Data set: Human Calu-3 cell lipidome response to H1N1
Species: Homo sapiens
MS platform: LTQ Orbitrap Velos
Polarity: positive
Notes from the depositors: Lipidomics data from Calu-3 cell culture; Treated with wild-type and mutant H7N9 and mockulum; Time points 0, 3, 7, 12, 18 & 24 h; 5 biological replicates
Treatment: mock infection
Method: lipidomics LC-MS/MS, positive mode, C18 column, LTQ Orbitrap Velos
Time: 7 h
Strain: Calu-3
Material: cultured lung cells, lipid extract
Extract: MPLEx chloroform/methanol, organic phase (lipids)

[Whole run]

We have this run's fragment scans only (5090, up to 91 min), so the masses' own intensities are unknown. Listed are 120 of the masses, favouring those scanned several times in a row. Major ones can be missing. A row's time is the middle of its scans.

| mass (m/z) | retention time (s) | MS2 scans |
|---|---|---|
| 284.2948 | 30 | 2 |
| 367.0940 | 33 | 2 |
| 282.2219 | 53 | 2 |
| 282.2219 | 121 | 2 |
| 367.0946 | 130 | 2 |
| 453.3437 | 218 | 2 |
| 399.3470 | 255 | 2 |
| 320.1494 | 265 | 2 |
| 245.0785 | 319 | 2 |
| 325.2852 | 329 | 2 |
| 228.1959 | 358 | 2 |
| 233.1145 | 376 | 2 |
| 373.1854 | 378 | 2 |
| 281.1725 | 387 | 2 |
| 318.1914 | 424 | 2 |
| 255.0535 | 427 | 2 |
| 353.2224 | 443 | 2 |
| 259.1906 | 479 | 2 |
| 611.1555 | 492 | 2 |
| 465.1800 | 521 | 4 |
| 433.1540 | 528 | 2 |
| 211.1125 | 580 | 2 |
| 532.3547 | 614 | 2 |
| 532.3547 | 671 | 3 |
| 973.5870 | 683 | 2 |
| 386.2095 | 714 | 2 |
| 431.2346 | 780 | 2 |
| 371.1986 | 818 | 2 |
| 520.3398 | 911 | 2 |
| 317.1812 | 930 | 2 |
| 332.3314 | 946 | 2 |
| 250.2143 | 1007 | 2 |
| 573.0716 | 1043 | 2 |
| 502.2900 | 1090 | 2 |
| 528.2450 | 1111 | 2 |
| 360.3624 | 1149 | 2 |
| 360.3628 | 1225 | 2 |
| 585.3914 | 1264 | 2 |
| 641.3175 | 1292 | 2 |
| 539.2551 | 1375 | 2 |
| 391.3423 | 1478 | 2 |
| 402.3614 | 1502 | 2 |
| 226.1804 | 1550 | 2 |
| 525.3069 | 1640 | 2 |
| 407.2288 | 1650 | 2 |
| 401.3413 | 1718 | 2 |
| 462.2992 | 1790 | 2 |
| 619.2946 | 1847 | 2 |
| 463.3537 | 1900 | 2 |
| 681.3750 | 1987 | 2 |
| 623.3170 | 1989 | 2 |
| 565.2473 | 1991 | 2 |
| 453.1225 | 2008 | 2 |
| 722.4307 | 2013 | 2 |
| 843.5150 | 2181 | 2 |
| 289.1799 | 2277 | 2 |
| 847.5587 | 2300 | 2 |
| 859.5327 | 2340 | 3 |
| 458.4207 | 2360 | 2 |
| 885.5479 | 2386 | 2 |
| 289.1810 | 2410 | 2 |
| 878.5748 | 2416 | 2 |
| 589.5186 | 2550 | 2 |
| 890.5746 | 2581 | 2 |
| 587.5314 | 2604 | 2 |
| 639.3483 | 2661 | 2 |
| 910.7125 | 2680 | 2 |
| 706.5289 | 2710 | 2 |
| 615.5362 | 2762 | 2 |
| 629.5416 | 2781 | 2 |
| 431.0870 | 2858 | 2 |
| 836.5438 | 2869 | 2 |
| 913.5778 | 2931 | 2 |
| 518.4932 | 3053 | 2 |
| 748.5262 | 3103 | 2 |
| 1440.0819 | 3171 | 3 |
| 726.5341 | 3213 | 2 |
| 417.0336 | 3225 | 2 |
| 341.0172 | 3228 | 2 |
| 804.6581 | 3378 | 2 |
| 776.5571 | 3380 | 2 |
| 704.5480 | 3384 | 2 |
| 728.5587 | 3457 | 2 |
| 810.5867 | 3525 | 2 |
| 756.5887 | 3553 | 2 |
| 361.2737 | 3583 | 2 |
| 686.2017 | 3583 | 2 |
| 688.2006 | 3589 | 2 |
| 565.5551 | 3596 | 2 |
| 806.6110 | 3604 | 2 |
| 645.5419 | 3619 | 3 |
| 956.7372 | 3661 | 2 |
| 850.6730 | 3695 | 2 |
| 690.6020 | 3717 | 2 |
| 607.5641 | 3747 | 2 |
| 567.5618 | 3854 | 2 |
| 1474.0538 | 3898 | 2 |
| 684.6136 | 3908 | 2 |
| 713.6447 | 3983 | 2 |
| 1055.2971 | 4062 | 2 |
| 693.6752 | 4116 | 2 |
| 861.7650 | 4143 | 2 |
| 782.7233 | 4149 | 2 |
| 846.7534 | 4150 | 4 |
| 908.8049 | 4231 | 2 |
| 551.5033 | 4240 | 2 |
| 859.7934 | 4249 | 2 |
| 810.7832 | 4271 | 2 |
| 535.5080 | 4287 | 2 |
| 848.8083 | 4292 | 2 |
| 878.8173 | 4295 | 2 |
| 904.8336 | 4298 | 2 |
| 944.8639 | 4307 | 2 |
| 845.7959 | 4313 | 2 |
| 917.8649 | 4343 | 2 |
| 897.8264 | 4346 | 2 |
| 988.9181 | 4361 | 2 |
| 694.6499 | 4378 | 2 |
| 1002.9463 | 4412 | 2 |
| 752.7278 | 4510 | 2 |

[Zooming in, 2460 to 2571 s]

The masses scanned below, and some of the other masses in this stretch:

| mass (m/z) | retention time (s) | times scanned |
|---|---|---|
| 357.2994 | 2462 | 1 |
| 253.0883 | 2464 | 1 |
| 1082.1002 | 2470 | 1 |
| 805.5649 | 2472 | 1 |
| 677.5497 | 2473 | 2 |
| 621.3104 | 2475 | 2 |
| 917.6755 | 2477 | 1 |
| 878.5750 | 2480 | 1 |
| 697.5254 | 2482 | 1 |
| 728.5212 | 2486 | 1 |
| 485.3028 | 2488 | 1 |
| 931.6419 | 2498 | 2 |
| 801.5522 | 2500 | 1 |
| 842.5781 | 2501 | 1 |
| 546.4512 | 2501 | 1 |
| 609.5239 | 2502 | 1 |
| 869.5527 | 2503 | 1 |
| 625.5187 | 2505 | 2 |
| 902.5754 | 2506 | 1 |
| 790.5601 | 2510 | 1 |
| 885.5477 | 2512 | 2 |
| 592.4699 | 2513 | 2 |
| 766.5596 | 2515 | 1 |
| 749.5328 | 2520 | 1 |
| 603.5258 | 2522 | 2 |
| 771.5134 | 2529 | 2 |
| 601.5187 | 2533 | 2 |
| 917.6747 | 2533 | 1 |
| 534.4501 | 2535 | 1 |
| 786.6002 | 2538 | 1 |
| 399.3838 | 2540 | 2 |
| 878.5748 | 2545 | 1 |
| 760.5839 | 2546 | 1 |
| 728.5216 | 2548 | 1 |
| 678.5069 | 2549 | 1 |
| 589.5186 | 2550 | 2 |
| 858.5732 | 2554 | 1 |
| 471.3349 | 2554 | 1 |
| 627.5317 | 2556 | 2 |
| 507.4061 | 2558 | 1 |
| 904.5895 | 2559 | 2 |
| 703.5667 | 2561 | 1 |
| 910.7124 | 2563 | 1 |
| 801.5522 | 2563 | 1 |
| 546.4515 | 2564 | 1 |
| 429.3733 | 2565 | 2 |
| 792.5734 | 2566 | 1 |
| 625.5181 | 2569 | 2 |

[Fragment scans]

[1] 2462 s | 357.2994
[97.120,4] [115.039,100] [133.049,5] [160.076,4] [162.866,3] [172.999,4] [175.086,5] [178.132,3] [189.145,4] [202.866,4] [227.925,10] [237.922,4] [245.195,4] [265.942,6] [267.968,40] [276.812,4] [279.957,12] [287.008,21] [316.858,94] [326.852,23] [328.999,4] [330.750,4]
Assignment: Ion formula probably C21H41O4+. Some main peaks are unassigned, so the spectrum may be mixed.

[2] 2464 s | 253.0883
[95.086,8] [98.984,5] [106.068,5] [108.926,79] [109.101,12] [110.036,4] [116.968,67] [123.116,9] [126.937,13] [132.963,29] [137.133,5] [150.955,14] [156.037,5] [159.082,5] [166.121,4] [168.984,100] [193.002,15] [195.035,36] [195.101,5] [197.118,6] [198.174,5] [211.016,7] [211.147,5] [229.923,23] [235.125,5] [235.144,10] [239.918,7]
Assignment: Small ions: 123.116 C9H15+, 109.101 C8H13+, 95.086 C7H11+. Formula: undetermined. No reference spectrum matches.

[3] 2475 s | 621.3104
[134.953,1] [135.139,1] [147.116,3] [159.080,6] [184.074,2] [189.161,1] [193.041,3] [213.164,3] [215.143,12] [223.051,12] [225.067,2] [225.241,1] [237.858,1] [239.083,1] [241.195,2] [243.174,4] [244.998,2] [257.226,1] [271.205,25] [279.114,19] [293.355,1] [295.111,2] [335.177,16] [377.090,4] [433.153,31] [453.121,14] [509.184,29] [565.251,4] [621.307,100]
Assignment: Likely formula C33H50O7P2 ([M+H]+, ion C33H51O7P2+). Likely class: Benzene and substituted derivatives.
Assigned peaks: 147.116 C11H15+; 159.080 C11H11O+; 213.164 C16H21+; 215.143 C15H19O+; 223.051 C11H12O3P+; 225.067 C11H14O3P+; 239.083 C12H16O3P+; 241.195 C18H25+; 243.174 C17H23O+; 244.998 C5H11O7P2+; 271.205 C19H27O+; 279.114 C15H20O3P+; 335.177 C19H28O3P+; 377.090 C15H23O7P2+; 433.153 C19H31O7P2+; 453.121 C21H27O7P2+; 509.184 C25H35O7P2+; 565.251 C29H43O7P2+ (C4H8 lost); 621.307 precursor

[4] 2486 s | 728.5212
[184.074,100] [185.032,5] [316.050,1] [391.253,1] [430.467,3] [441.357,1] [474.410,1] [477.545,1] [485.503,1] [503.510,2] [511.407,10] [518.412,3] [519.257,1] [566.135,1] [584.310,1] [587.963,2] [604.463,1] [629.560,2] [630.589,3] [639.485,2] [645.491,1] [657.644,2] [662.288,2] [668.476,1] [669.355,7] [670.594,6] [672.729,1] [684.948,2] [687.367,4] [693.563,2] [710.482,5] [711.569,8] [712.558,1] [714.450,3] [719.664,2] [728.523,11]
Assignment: Lipid: PC 32:3 (C40H74NO8P, [M+H]+).
Assigned peaks: 184.074 C5H15NO4P+; 728.523 precursor

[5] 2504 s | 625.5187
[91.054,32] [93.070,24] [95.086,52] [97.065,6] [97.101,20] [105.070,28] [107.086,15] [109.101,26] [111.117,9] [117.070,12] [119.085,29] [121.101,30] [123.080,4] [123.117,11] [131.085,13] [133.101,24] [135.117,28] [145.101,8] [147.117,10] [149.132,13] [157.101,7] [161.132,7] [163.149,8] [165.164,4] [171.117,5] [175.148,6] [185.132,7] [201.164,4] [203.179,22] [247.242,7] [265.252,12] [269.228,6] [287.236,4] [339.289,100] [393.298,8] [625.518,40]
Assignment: Likely formula C41H70O5 ([M+H-H2O]+, ion C41H69O4+). Likely class: Glycerolipids.
Assigned peaks: 91.054 C7H7+; 93.070 C7H9+; 95.086 C7H11+; 97.065 C6H9O+; 97.101 C7H13+; 105.070 C8H9+; 107.086 C8H11+; 109.101 C8H13+; 111.117 C8H15+; 117.070 C9H9+; 119.085 C9H11+; 121.101 C9H13+; 123.117 C9H15+; 131.085 C10H11+; 133.101 C10H13+; 135.117 C10H15+; 145.101 C11H13+; 147.117 C11H15+; 149.132 C11H17+; 157.101 C12H13+; 161.132 C12H17+; 163.149 C12H19+; 171.117 C13H15+; 175.148 C13H19+; 185.132 C14H17+; 201.164 C15H21+; 203.179 C15H23+; 247.242 C18H31+; 265.252 C18H33O+; 269.228 C20H29+; 339.289 C21H39O3+; 625.518 precursor

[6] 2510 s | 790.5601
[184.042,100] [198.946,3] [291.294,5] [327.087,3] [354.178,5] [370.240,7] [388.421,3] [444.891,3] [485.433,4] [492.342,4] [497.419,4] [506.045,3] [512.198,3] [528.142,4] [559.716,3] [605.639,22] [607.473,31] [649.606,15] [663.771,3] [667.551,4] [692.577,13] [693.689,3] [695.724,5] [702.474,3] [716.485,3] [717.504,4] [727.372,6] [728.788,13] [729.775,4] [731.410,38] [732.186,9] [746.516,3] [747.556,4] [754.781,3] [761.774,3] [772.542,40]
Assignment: Ion formula probably C42H81NO10P+. A better scan would help confirm this.

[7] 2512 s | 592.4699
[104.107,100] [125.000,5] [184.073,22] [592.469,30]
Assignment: [M+H]+ of LPC O-24:1, C32H66NO6P.
Assigned peaks: 104.107 C5H14NO+; 125.000 C2H6O4P+; 184.073 C5H15NO4P+; 592.469 precursor

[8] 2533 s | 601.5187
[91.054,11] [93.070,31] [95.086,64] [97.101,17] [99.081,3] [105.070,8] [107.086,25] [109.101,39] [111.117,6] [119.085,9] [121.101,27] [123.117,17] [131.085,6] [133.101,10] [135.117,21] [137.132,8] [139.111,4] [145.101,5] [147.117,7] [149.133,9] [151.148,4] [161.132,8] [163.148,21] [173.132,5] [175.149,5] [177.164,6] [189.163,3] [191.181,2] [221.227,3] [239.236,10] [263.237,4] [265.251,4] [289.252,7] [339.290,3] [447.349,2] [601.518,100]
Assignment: Likely formula C39H70O5 ([M+H-H2O]+, ion C39H69O4+). Likely class: Glycerolipids.
Assigned peaks: 91.054 C7H7+; 93.070 C7H9+; 95.086 C7H11+; 97.101 C7H13+; 99.081 C6H11O+; 105.070 C8H9+; 107.086 C8H11+; 109.101 C8H13+; 111.117 C8H15+; 119.085 C9H11+; 121.101 C9H13+; 123.117 C9H15+; 131.085 C10H11+; 133.101 C10H13+; 135.117 C10H15+; 137.132 C10H17+; 139.111 C9H15O+; 145.101 C11H13+; 147.117 C11H15+; 149.133 C11H17+; 151.148 C11H19+; 161.132 C12H17+; 163.148 C12H19+; 173.132 C13H17+; 175.149 C13H19+; 177.164 C13H21+; 189.163 C14H21+; 221.227 C16H29+; 239.236 C16H31O+; 263.237 C18H31O+; 265.251 C18H33O+; 289.252 C20H33O+; 339.290 C21H39O3+; 601.518 precursor

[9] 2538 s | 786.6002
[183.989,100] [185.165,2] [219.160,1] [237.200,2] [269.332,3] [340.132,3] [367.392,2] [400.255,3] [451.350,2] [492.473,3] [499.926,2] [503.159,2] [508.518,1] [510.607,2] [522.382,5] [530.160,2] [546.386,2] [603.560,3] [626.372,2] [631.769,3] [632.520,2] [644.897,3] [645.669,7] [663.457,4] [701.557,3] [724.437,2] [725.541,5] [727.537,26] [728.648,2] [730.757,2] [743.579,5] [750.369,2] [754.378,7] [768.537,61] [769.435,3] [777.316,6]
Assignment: Ion formula probably C44H85NO8P+.

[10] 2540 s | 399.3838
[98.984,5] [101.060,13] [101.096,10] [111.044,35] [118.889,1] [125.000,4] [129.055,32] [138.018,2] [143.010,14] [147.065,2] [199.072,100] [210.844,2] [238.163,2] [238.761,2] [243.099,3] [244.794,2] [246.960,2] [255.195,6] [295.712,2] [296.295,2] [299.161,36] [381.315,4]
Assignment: Small ions: 129.055 C6H9O3+, 111.044 C6H7O2+, 101.060 C5H9O2+. Formula: undetermined. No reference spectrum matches.

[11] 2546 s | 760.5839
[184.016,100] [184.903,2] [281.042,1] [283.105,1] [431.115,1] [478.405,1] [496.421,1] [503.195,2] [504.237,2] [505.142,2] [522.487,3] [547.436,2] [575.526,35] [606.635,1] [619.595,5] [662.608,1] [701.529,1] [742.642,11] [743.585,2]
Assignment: Composition C42H83NO8P+; not identified further. Likely class: Glycerophospholipids.
Assigned peaks: 184.016 C7H7NO3P+

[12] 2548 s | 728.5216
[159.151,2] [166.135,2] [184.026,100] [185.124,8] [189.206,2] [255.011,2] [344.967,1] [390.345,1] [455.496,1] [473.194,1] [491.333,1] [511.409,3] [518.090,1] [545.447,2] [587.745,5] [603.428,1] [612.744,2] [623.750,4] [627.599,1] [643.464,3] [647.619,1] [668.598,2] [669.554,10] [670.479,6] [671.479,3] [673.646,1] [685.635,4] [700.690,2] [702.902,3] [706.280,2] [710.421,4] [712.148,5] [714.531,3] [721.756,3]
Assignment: Tentative formulas, best first: C38H76NNaO8P+, score 0.19. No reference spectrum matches.

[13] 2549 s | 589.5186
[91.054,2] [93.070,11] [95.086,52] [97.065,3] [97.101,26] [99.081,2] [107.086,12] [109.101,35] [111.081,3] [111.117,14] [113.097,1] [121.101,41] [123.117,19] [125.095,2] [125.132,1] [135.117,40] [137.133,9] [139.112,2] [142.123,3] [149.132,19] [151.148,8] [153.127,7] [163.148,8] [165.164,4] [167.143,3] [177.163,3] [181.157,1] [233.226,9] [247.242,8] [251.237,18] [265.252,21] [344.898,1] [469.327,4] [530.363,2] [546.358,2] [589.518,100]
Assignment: Likely formula C38H70O5 ([M+H-H2O]+, ion C38H69O4+). Likely class: Glycerolipids.
Assigned peaks: 93.070 C7H9+; 95.086 C7H11+; 97.065 C6H9O+; 97.101 C7H13+; 107.086 C8H11+; 109.101 C8H13+; 111.081 C7H11O+; 111.117 C8H15+; 121.101 C9H13+; 123.117 C9H15+; 125.095 C8H13O+; 135.117 C10H15+; 137.133 C10H17+; 139.112 C9H15O+; 149.132 C11H17+; 151.148 C11H19+; 153.127 C10H17O+; 163.148 C12H19+; 165.164 C12H21+; 167.143 C11H19O+; 177.163 C13H21+; 233.226 C17H29+; 247.242 C18H31+; 251.237 C17H31O+; 265.252 C18H33O+; 589.518 precursor

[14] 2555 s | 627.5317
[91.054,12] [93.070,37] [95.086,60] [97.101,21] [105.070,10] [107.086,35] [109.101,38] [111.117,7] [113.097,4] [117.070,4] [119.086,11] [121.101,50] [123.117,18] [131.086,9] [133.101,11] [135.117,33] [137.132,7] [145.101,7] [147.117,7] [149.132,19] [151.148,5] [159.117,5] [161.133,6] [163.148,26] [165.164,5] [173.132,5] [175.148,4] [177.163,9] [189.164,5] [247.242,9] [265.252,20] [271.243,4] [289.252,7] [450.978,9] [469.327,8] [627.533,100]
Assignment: Likely formula C41H72O5 ([M+H-H2O]+, ion C41H71O4+). Likely class: Glycerolipids.
Assigned peaks: 91.054 C7H7+; 93.070 C7H9+; 95.086 C7H11+; 97.101 C7H13+; 105.070 C8H9+; 107.086 C8H11+; 109.101 C8H13+; 111.117 C8H15+; 113.097 C7H13O+; 117.070 C9H9+; 119.086 C9H11+; 121.101 C9H13+; 123.117 C9H15+; 131.086 C10H11+; 133.101 C10H13+; 135.117 C10H15+; 137.132 C10H17+; 145.101 C11H13+; 147.117 C11H15+; 149.132 C11H17+; 151.148 C11H19+; 159.117 C12H15+; 161.133 C12H17+; 163.148 C12H19+; 165.164 C12H21+; 173.132 C13H17+; 175.148 C13H19+; 177.163 C13H21+; 189.164 C14H21+; 247.242 C18H31+; 265.252 C18H33O+; 271.243 C20H31+; 289.252 C20H33O+; 627.533 precursor

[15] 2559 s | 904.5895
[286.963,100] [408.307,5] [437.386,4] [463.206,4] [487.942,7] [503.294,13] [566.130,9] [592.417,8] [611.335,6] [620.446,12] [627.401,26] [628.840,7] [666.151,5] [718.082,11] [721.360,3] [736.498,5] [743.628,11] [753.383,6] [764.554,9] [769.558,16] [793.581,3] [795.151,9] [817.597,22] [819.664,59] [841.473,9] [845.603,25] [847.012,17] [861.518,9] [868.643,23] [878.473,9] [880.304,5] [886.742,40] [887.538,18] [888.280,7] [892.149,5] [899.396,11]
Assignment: Ion formula probably C47H87NO13P+.

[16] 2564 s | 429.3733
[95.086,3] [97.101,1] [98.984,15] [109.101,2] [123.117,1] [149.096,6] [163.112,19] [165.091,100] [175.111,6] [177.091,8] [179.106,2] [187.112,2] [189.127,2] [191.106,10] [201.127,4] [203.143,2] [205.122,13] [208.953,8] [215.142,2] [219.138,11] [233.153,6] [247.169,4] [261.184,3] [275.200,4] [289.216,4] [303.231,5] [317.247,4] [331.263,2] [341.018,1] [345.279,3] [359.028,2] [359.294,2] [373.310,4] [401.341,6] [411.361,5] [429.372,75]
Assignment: Composition C29H49O2+; not identified further. Likely class: Prenol lipids.
Assigned peaks: 149.096 C10H13O+; 163.112 C11H15O+; 165.091 C10H13O2+; 175.111 C12H15O+; 177.091 C11H13O2+; 191.106 C12H15O2+; 205.122 C13H17O2+; 219.138 C14H19O2+; 233.153 C15H21O2+; 275.200 C18H27O2+; 289.216 C19H29O2+; 303.231 C20H31O2+; 401.341 C27H45O2+ (C2H4 lost); 411.361 C29H47O+ (H2O lost); 429.372 precursor

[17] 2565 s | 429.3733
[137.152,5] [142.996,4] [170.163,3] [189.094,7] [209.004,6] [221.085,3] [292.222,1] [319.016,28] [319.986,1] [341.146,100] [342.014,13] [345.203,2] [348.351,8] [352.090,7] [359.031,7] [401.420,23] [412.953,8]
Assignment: Composition C29H49O2+; not identified further. A better scan would help confirm this. Some main peaks are unassigned, so the spectrum may be mixed.

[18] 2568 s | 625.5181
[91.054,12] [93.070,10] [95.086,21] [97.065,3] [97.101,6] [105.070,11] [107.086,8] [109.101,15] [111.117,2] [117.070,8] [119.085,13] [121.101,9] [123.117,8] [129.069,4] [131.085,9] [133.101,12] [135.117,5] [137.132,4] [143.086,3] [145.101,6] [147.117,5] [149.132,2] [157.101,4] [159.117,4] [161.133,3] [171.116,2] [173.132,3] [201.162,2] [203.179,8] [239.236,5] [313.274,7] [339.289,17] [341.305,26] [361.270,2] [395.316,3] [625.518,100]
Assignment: Ion formula probably C41H69O4+. Likely class: Glycerolipids.
Assigned peaks: 91.054 C7H7+; 93.070 C7H9+; 95.086 C7H11+; 97.065 C6H9O+; 97.101 C7H13+; 105.070 C8H9+; 107.086 C8H11+; 109.101 C8H13+; 111.117 C8H15+; 117.070 C9H9+; 119.085 C9H11+; 121.101 C9H13+; 123.117 C9H15+; 129.069 C10H9+; 131.085 C10H11+; 133.101 C10H13+; 135.117 C10H15+; 137.132 C10H17+; 143.086 C11H11+; 145.101 C11H13+; 147.117 C11H15+; 149.132 C11H17+; 157.101 C12H13+; 159.117 C12H15+; 161.133 C12H17+; 171.116 C13H15+; 173.132 C13H17+; 203.179 C15H23+; 239.236 C16H31O+; 313.274 C19H37O3+; 339.289 C21H39O3+; 341.305 C21H41O3+; 395.316 C24H43O4+; 625.518 precursor

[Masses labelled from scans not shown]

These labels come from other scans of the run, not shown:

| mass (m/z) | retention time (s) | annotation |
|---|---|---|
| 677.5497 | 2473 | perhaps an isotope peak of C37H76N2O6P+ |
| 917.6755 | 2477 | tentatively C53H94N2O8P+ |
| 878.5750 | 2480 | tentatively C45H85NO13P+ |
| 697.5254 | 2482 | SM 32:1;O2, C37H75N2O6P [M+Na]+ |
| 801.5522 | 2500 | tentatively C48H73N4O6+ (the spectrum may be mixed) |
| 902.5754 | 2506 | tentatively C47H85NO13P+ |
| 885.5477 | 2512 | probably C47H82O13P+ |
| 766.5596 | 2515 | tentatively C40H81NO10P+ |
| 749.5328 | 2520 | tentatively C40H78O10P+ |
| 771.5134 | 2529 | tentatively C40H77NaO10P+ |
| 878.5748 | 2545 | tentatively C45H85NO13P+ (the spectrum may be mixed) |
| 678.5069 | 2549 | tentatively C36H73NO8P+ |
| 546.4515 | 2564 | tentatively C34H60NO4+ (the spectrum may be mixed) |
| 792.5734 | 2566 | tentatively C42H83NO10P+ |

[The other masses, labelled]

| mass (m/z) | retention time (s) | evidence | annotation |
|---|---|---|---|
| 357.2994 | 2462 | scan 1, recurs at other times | tentatively C21H41O4+ (the spectrum may be mixed) (perhaps background, or a peak's tail) |
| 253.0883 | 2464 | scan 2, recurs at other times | no label (perhaps background, or a peak's tail) |
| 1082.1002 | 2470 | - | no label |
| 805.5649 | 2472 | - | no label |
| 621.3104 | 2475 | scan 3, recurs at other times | probably C33H50O7P2 [M+H]+ (perhaps background, or a peak's tail) |
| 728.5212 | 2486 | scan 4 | PC 32:3, C40H74NO8P [M+H]+ |
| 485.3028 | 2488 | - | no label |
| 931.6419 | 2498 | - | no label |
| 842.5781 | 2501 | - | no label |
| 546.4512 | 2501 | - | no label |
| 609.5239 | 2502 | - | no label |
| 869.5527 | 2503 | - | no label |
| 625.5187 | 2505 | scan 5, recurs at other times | probably C41H70O5 [M+H-H2O]+ (perhaps background, or a peak's tail) |
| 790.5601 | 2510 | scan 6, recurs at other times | tentatively C42H81NO10P+ (perhaps background, or a peak's tail) |
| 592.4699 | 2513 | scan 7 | LPC O-24:1, C32H66NO6P [M+H]+ |
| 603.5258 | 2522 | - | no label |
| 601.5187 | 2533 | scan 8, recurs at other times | probably C39H70O5 [M+H-H2O]+ (perhaps background, or a peak's tail) |
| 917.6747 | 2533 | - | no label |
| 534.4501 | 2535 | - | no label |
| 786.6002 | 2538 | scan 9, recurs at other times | tentatively C44H85NO8P+ (perhaps background, or a peak's tail) |
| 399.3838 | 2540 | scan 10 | no label |
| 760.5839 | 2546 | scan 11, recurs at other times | C42H83NO8P+ (perhaps background, or a peak's tail) |
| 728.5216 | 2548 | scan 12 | no label |
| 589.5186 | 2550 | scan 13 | probably C38H70O5 [M+H-H2O]+ |
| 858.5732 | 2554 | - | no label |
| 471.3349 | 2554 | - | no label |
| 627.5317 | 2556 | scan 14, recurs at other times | probably C41H72O5 [M+H-H2O]+ (perhaps background, or a peak's tail) |
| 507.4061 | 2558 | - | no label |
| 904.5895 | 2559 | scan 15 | tentatively C47H87NO13P+ |
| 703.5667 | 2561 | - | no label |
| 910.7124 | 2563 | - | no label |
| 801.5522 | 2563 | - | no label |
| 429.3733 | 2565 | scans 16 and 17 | C29H49O2+ |
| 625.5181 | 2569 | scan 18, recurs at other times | tentatively C41H69O4+ (perhaps background, or a peak's tail) |